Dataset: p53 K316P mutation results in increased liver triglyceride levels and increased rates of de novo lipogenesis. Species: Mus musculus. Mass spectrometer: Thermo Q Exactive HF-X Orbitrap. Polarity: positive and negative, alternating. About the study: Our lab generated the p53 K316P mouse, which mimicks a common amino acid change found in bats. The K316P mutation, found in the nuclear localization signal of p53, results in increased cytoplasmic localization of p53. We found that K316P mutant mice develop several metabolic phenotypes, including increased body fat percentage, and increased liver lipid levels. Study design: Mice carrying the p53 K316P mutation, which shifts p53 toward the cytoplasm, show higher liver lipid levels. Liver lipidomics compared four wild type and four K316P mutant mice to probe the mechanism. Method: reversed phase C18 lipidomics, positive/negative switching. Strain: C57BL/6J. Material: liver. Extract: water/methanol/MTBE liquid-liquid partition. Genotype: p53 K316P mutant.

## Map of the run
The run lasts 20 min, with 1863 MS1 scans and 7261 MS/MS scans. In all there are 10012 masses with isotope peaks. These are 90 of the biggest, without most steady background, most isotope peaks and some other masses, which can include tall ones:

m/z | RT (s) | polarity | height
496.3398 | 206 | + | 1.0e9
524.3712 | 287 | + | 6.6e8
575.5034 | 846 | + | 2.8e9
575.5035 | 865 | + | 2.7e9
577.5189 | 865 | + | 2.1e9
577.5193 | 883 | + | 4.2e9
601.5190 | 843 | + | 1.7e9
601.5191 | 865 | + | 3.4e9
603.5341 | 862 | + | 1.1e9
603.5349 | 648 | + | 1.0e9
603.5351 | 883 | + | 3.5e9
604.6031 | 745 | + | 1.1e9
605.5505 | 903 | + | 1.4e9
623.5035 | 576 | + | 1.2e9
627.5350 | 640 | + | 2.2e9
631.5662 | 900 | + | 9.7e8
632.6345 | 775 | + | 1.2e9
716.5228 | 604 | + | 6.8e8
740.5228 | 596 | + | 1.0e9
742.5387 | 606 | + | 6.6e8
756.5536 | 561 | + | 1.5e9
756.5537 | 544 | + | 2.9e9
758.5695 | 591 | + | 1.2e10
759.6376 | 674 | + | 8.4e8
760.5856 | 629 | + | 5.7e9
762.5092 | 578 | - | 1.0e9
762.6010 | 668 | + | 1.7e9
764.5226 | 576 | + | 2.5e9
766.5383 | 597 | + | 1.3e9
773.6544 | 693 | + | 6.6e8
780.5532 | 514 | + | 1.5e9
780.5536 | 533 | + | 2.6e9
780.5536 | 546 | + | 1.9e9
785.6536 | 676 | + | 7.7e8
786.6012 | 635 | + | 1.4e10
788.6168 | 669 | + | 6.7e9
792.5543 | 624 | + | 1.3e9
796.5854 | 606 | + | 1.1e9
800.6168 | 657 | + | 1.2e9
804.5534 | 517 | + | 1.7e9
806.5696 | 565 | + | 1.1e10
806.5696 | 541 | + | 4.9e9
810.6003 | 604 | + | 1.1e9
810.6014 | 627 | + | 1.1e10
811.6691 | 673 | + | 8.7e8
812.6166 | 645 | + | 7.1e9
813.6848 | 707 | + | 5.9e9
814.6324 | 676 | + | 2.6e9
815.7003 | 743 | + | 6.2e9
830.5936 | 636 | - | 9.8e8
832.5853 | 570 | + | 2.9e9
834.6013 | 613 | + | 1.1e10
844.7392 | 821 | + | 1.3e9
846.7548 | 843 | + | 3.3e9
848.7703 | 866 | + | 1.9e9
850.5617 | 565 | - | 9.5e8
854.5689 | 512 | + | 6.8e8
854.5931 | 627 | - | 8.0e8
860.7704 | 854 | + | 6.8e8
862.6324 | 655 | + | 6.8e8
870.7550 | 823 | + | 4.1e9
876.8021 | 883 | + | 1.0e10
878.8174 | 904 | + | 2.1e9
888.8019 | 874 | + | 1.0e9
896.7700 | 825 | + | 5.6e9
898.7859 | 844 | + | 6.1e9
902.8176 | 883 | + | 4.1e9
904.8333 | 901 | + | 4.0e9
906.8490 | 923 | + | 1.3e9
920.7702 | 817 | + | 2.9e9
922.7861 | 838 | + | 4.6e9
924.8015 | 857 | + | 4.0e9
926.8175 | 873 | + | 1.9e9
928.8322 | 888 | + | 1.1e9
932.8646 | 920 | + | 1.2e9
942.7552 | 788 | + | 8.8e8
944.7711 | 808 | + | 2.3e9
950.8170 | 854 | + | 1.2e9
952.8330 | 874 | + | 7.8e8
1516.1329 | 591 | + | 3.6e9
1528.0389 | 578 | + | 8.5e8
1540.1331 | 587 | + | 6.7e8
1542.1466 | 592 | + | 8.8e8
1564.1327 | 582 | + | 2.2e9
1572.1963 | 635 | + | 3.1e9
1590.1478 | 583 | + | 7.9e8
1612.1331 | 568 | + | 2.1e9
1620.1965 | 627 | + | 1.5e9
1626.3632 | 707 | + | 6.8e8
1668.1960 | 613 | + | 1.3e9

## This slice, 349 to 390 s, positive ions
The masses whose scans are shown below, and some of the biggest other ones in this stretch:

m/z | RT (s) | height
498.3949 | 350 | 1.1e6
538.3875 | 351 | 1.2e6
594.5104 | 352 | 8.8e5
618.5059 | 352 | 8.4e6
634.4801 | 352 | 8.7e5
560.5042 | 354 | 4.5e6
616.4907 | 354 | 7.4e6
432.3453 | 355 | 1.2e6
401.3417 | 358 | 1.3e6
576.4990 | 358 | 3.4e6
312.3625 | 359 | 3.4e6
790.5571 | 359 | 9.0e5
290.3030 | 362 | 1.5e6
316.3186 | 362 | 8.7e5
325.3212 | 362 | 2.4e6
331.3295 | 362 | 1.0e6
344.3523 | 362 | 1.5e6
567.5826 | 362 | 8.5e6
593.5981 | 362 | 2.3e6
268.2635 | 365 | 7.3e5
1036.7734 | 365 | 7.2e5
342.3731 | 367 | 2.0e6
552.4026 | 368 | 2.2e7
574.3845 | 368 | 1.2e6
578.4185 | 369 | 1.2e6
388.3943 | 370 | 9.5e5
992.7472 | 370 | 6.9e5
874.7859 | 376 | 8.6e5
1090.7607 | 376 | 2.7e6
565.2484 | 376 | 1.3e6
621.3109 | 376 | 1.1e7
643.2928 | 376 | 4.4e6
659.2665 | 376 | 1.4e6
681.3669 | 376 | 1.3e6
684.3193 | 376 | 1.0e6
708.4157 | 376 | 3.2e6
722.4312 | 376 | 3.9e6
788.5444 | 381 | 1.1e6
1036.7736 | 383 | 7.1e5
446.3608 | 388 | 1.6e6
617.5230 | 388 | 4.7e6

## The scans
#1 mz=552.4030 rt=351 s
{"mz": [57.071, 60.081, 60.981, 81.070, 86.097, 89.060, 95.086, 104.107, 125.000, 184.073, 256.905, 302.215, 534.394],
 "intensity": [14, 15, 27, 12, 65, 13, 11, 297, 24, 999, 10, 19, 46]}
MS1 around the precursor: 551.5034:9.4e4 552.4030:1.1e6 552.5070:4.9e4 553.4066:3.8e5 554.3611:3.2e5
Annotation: [M+H]+ of LPC 20:0, C28H58NO7P (rule-based lipid annotation).
Annotated peaks:
- 534.394 = C28H57NO6P+ (loss of H2O)
- 184.073 = C5H15NO4P+
- 104.107 = C5H14NO+
- 86.097 = C5H12N+

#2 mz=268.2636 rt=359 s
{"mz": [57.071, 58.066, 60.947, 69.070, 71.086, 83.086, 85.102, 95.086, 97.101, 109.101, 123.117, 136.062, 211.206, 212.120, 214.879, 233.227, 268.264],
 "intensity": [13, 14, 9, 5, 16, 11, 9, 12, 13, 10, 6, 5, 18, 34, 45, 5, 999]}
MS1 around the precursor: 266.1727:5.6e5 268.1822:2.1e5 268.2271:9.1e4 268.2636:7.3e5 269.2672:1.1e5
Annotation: Ion formula C17H34NO+; adduct and structure open.
Annotated peaks:
- 268.264 = C17H34NO+ precursor
- 233.227 = C17H29+ (loss of H2O + NH3)
- 211.206 = C14H27O+ (loss of C3H7N)
- 123.117 = C9H15+
- 109.101 = C8H13+
- 97.101 = C7H13+
- 95.086 = C7H11+
- 85.102 = C6H13+
- 83.086 = C6H11+
- 71.086 = C5H11+
- 69.070 = C5H9+
- 58.066 = C3H8N+
- 57.071 = C4H9+

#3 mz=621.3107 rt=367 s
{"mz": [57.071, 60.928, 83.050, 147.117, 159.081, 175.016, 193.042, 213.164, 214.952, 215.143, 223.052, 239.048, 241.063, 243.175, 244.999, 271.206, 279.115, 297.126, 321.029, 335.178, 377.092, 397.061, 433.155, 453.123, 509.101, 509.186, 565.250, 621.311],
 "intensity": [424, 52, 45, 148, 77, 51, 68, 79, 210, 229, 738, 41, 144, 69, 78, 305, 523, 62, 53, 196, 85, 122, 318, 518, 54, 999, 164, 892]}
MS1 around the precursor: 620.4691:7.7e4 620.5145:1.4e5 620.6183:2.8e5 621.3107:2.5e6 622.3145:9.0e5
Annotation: Likely formula C33H50O7P2 ([M+H]+, ion C33H51O7P2+).
Annotated peaks:
- 621.311 = C33H51O7P2+ precursor
- 565.250 = C29H43O7P2+ (loss of C4H8)
- 509.186 = C25H35O7P2+
- 453.123 = C21H27O7P2+
- 433.155 = C19H31O7P2+
- 397.061 = C17H19O7P2+
- 377.092 = C15H23O7P2+
- 335.178 = C19H28O3P+
- 321.029 = C11H15O7P2+
- 297.126 = C15H22O4P+
- 279.115 = C15H20O3P+
- 271.206 = C19H27O+
- 244.999 = C5H11O7P2+
- 243.175 = C17H23O+
- 241.063 = C11H14O4P+
- 239.048 = C11H12O4P+
- 223.052 = C11H12O3P+
- 215.143 = C15H19O+
- 214.952 = C3H5O7P2+
- 213.164 = C16H21+
- 175.016 = C6H8O4P+
- 159.081 = C11H11O+
- 147.117 = C11H15+
- 83.050 = C5H7O+
- 57.071 = C4H9+

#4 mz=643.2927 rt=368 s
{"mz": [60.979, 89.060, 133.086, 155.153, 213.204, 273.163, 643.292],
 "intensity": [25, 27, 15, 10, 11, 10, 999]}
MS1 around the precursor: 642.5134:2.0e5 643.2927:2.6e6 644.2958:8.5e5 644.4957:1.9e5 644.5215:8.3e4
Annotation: Appears at about the same time as scan 3, and the two masses fit one molecule, C33H50O7P2, as [M+H]+ there and [M+Na]+ here. The ion is then C33H50NaO7P2+.

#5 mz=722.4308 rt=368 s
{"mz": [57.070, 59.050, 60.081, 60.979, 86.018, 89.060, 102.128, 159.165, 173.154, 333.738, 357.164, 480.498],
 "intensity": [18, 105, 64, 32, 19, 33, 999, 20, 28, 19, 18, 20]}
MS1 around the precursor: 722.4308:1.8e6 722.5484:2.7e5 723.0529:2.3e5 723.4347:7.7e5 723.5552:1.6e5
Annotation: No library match. Ranked ion formulas (unconfirmed): C35H64NO14+ 0.23. Low-mass fragments fit 102.128 C6H16N+, 60.081 C3H10N+, 59.050 C3H7O+.

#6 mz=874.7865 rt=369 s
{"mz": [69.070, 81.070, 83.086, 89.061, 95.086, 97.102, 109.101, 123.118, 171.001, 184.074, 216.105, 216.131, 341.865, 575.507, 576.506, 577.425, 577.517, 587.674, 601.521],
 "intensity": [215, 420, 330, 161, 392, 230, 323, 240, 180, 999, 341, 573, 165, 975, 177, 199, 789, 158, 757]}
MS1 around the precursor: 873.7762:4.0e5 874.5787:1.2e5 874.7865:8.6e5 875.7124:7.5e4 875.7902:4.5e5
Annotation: triacylglycerol; TG 52:3; C55H100O6; [M+NH4]+. Sum composition; the individual chains are not resolved.
Annotated peaks:
- 601.521 = C39H69O4+
- 575.507 = C37H67O4+
- 123.118 = C9H15+
- 109.101 = C8H13+
- 97.102 = C7H13+
- 95.086 = C7H11+
- 83.086 = C6H11+
- 81.070 = C6H9+
- 69.070 = C5H9+

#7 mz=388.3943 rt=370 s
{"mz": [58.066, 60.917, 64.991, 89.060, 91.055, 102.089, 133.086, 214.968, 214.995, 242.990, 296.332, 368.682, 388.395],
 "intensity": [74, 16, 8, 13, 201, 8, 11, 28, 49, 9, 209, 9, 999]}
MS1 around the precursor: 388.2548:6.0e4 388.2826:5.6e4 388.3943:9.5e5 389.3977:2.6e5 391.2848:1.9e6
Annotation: N-Benzyldimethylstearyl ammonium, CCCCCCCCCCCCCCCCCC[N+](C)(C)Cc1ccccc1 or a close isomer (C27H50N, [M]+). Class: Benzene and substituted derivatives.
Annotated peaks:
- 388.395 = C27H50N+ precursor
- 296.332 = C20H42N+ (loss of C7H8)
- 91.055 = C7H7+
- 58.066 = C3H8N+

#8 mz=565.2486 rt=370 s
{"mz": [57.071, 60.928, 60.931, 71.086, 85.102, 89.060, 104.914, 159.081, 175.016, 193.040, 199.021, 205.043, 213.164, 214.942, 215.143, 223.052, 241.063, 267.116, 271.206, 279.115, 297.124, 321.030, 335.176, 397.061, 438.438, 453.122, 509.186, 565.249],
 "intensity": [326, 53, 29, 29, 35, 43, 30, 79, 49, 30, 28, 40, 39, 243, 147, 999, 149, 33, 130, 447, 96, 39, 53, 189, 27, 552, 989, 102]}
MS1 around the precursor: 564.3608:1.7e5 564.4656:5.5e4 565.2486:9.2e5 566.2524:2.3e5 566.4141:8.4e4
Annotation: Comes out with scan 3, whose fragments include this mass, so it may be a piece formed before the scan. From this scan alone: Tentative composition C29H43O7P2+.
Annotated peaks:
- 565.249 = C29H43O7P2+ precursor
- 509.186 = C25H35O7P2+ (loss of C4H8)
- 453.122 = C21H27O7P2+
- 397.061 = C17H19O7P2+
- 335.176 = C12H33O6P2+
- 279.115 = C15H20O3P+
- 271.206 = C19H27O+
- 241.063 = C11H14O4P+
- 223.052 = C11H12O3P+
- 215.143 = C15H19O+
- 175.016 = C6H8O4P+
- 159.081 = C11H11O+
- 57.071 = C4H9+

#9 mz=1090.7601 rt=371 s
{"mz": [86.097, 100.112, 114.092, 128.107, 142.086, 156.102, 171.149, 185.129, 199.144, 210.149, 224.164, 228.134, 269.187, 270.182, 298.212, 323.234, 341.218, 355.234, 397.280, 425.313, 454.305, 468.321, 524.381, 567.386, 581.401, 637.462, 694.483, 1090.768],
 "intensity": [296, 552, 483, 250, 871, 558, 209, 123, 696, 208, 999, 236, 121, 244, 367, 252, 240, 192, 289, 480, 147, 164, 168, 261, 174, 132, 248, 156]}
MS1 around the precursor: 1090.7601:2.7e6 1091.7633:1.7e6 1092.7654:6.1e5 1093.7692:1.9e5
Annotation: Likely formula C55H99N11O11 ([M+H]+, ion C55H100N11O11+).
Annotated peaks:
- 1090.768 = C55H100N11O11+ precursor
- 323.234 = C18H31N2O3+
- 298.212 = C11H24N9O+
- 270.182 = C13H24N3O3+
- 269.187 = C14H25N2O3+
- 228.134 = C10H18N3O3+
- 224.164 = C11H20N4O+•
- 210.149 = C12H20NO2+
- 199.144 = C10H19N2O2+
- 185.129 = C9H17N2O2+
- 171.149 = C9H19N2O+
- 156.102 = C8H14NO2+
- 142.086 = C7H12NO2+
- 128.107 = C7H14NO+
- 114.092 = C6H12NO+
- 100.112 = C6H14N+
- 86.097 = C5H12N+
Structure candidates for C55H99N11O11 [M+H]+, most likely first:
- CCC1NC(=O)CN(C)C(=O)C(C(C)C)N(C)C(=O)C(CC(C)C)N(C)C(=O)C(CC(C)C)N(C)C(=O)C(C)NC(=O)C(C)NC(=O)C(CC(C)C)N(C)C(=O)C(C(C)C)NC(=O)C(CC(C)C)N(C)C(=O)CN(C)C1=O (17%)
- none of these (83%)

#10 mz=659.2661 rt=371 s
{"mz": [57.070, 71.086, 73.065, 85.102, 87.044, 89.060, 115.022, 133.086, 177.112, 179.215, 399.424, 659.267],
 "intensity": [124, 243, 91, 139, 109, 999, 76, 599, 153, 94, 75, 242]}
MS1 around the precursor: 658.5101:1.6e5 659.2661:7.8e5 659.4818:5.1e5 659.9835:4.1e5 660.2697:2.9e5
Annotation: Appears at about the same time as scan 3, and together they fit one molecule, C33H50O7P2, as [M+H]+ there and [M+K]+ here. The ion is then C33H50KO7P2+.
Annotated peaks:
- 659.267 = C33H50KO7P2+ precursor
- 87.044 = C4H7O2+
- 85.102 = C6H13+
- 73.065 = C4H9O+
- 71.086 = C5H11+
- 57.070 = C4H9+

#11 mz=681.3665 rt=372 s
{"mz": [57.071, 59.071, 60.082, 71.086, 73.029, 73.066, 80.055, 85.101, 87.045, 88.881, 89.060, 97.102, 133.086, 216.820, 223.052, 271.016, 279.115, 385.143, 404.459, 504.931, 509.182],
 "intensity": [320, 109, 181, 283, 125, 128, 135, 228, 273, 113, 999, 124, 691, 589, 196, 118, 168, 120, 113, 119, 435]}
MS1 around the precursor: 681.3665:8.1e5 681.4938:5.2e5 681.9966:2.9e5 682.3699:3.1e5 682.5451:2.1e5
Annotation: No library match. No formula scored well. Low-mass fragments fit 97.102 C7H13+, 89.060 C4H9O2+, 87.045 C4H7O2+, 85.101 C6H13+, 73.066 C4H9O+, 73.029 C3H5O2+, 71.086 C5H11+, 60.082 C3H10N+, 57.071 C4H9+. Often a marker: 89.060 (polyethylene glycol unit); isomers are possible. The spectrum may be mixed.

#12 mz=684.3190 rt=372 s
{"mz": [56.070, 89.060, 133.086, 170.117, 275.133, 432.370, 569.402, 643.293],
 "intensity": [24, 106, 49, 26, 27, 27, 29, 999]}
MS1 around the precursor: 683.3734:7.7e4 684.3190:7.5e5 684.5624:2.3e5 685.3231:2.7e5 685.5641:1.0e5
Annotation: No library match. Ranked ion formulas (unconfirmed): C28H50N3O16+ 0.28. Low-mass fragments fit 89.060 C4H9O2+.

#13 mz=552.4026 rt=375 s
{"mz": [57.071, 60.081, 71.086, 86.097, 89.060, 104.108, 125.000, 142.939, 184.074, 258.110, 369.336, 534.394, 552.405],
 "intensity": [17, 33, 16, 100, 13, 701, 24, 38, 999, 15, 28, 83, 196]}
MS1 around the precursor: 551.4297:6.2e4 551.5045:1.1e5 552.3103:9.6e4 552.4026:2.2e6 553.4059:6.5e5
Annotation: [M+H]+ of LPC 20:0, C28H58NO7P (rule-based lipid annotation). The spectrum gives chain length, not branching or attachment site.
Annotated peaks:
- 552.405 = C28H59NO7P+ precursor
- 534.394 = C28H57NO6P+ (loss of H2O)
- 184.074 = C5H15NO4P+
- 104.108 = C5H14NO+
- 86.097 = C5H12N+

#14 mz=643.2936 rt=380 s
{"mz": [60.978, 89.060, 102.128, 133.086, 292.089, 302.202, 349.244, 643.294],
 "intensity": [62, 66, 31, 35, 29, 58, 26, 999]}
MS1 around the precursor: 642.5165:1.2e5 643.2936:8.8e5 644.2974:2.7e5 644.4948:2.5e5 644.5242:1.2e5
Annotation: This mass peaks at the same time as that of scan 3, and the two masses fit one molecule, C33H50O7P2, as [M+H]+ there and [M+Na]+ here. The ion is then C33H50NaO7P2+.
Annotated peaks:
- 643.294 = C33H50NaO7P2+ precursor
- 292.089 = C22H12O+•

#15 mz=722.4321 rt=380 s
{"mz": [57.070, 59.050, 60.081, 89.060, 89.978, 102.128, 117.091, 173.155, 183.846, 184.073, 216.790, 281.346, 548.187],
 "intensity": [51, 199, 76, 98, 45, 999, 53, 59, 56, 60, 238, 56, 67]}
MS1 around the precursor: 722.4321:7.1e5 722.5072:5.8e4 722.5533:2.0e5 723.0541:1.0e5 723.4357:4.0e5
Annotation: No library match. Ranked ion formulas (unconfirmed): C35H64NO14+ 0.58. Assuming C35H64NO14+: assigned ions: 173.155 C10H21O2+, 117.091 C6H13O2+, 89.060 C4H9O2+, 59.050 C3H7O+, 57.070 C4H9+.

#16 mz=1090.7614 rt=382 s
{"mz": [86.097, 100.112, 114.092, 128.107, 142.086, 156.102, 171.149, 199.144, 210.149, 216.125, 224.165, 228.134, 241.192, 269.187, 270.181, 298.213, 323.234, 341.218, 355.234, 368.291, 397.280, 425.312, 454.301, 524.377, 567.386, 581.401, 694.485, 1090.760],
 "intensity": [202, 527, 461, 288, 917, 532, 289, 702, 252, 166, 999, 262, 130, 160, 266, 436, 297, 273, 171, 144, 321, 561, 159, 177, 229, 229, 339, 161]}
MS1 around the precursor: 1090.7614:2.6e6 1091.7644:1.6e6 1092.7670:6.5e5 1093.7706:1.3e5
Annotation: Likely formula C55H99N11O11 ([M+H]+, ion C55H100N11O11+).
Annotated peaks:
- 1090.760 = C55H100N11O11+ precursor
- 368.291 = C20H38N3O3+
- 323.234 = C18H31N2O3+
- 298.213 = C15H28N3O3+
- 270.181 = C13H24N3O3+
- 269.187 = C14H25N2O3+
- 241.192 = C13H25N2O2+
- 224.165 = C13H22NO2+
- 216.125 = C11H14N5+
- 210.149 = C12H20NO2+
- 199.144 = C10H19N2O2+
- 171.149 = C9H19N2O+
- 156.102 = C8H14NO2+
- 142.086 = C7H12NO2+
- 128.107 = C7H14NO+
- 114.092 = C6H12NO+
- 100.112 = C6H14N+
- 86.097 = C5H12N+
Structure candidates for C55H99N11O11 [M+H]+, most likely first:
- CCC1NC(=O)CN(C)C(=O)C(C(C)C)N(C)C(=O)C(CC(C)C)N(C)C(=O)C(CC(C)C)N(C)C(=O)C(C)NC(=O)C(C)NC(=O)C(CC(C)C)N(C)C(=O)C(C(C)C)NC(=O)C(CC(C)C)N(C)C(=O)CN(C)C1=O (17%)
- none of these (83%)

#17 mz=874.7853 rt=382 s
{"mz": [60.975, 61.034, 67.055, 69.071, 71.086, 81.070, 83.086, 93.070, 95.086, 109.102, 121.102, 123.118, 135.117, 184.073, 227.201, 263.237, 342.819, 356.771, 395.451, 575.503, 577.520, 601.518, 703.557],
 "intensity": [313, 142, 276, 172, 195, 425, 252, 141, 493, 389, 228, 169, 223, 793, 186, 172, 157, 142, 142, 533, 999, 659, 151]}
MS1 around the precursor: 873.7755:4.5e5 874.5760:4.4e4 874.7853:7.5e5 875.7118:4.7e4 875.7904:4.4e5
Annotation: Lipid: TG 52:3 (C55H100O6, [M+NH4]+).
Annotated peaks:
- 577.520 = C37H69O4+
- 575.503 = C37H67O4+
- 263.237 = C18H31O+
- 227.201 = C14H27O2+
- 135.117 = C10H15+
- 123.118 = C9H15+
- 121.102 = C9H13+
- 109.102 = C8H13+
- 95.086 = C7H11+
- 93.070 = C7H9+
- 83.086 = C6H11+
- 81.070 = C6H9+
- 71.086 = C5H11+
- 69.071 = C5H9+
- 67.055 = C5H7+

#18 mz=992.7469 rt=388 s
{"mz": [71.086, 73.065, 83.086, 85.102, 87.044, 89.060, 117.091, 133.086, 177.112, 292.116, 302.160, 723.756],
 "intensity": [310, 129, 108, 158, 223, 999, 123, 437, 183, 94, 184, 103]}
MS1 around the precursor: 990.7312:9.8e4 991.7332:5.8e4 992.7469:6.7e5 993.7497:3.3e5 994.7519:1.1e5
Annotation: [M+NH4]+ of C50H102O17; a weak lead is CCCCCCCCCCCCCCCCCCOCCOCCOCCOCCOCCOCCOCCOCCOCCOCCOCCOCCOCCOCCOCCOCCO or something close to it.
Annotated peaks:
- 302.160 = C14H24NO6+
- 177.112 = C8H17O4+
- 133.086 = C6H13O3+
- 117.091 = C6H13O2+
- 89.060 = C4H9O2+
- 87.044 = C4H7O2+
- 85.102 = C6H13+
- 83.086 = C6H11+
- 73.065 = C4H9O+
- 71.086 = C5H11+
Structure candidates for C50H102O17 [M+NH4]+, most likely first:
- CCCCCCCCCCCCCCCCCCOCCOCCOCCOCCOCCOCCOCCOCCOCCOCCOCCOCCOCCOCCOCCOCCO (40%)
- CC(C)CCCCCCCCCCCCCCCOCCOCCOCCOCCOCCOCCOCCOCCOCCOCCOCCOCCOCCOCCOCCOCCO (7%)
- none of these (53%)

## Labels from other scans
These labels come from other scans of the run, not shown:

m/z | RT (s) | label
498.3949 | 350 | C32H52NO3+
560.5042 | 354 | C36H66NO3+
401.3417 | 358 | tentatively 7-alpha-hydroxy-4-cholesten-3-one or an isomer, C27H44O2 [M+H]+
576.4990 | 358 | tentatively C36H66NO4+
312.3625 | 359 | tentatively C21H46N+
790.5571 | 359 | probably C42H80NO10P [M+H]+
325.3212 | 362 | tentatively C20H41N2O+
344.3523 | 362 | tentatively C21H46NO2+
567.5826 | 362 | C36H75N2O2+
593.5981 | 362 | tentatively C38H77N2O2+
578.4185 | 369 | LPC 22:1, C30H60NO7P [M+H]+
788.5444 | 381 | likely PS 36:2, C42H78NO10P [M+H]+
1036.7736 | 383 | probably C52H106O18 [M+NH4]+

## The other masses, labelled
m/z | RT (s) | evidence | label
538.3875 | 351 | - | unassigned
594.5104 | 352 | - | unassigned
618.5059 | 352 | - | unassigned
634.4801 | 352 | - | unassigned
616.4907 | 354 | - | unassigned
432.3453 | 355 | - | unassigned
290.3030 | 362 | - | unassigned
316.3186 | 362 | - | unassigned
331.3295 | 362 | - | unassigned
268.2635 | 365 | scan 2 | C17H34NO+
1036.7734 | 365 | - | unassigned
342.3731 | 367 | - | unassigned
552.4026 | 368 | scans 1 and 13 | LPC 20:0, C28H58NO7P [M+H]+
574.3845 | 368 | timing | probably [M+Na]+ of the molecule that gives 552.4026 (LPC 20:0)
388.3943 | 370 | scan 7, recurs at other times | N-Benzyldimethylstearyl ammonium or an isomer, C27H50N [M]+, usually a lab contaminant (perhaps background, or a peak's tail)
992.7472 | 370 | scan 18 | tentatively CCCCCCCCCCCCCCCCCCOCCOCCOCCOCCOCCOCCOCCOCCOCCOCCOCCOCCOCCOCCOCCOCCO or an isomer, C50H102O17 [M+NH4]+, usually a lab contaminant
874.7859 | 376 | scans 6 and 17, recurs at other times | TG 52:3, C55H100O6 [M+NH4]+ (perhaps background, or a peak's tail)
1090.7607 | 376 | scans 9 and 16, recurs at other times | probably C55H99N11O11 [M+H]+ (perhaps background, or a peak's tail)
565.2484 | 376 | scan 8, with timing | C29H43O7P2+, probably an in-source fragment of the molecule that gives 621.3109 (C33H50O7P2)
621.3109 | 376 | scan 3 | probably C33H50O7P2 [M+H]+
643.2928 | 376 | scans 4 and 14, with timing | probably [M+Na]+ of the molecule that gives 621.3109 (C33H50O7P2)
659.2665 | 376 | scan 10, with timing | probably [M+K]+ of the molecule that gives 621.3109 (C33H50O7P2)
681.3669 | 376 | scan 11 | unassigned
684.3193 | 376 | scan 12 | unassigned
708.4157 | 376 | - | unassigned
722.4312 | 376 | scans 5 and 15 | unassigned
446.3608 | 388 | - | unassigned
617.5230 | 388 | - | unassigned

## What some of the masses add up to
- At 368 s, 2 masses probably come from one molecule, LPC 20:0 (C28H58NO7P): 552.4026 [M+H]+ and 574.3845 [M+Na]+.
- At 376 s, 4 masses probably come from one molecule, C33H50O7P2: 621.3109 [M+H]+, 643.2928 [M+Na]+, 659.2665 [M+K]+ and 565.2484 fragment.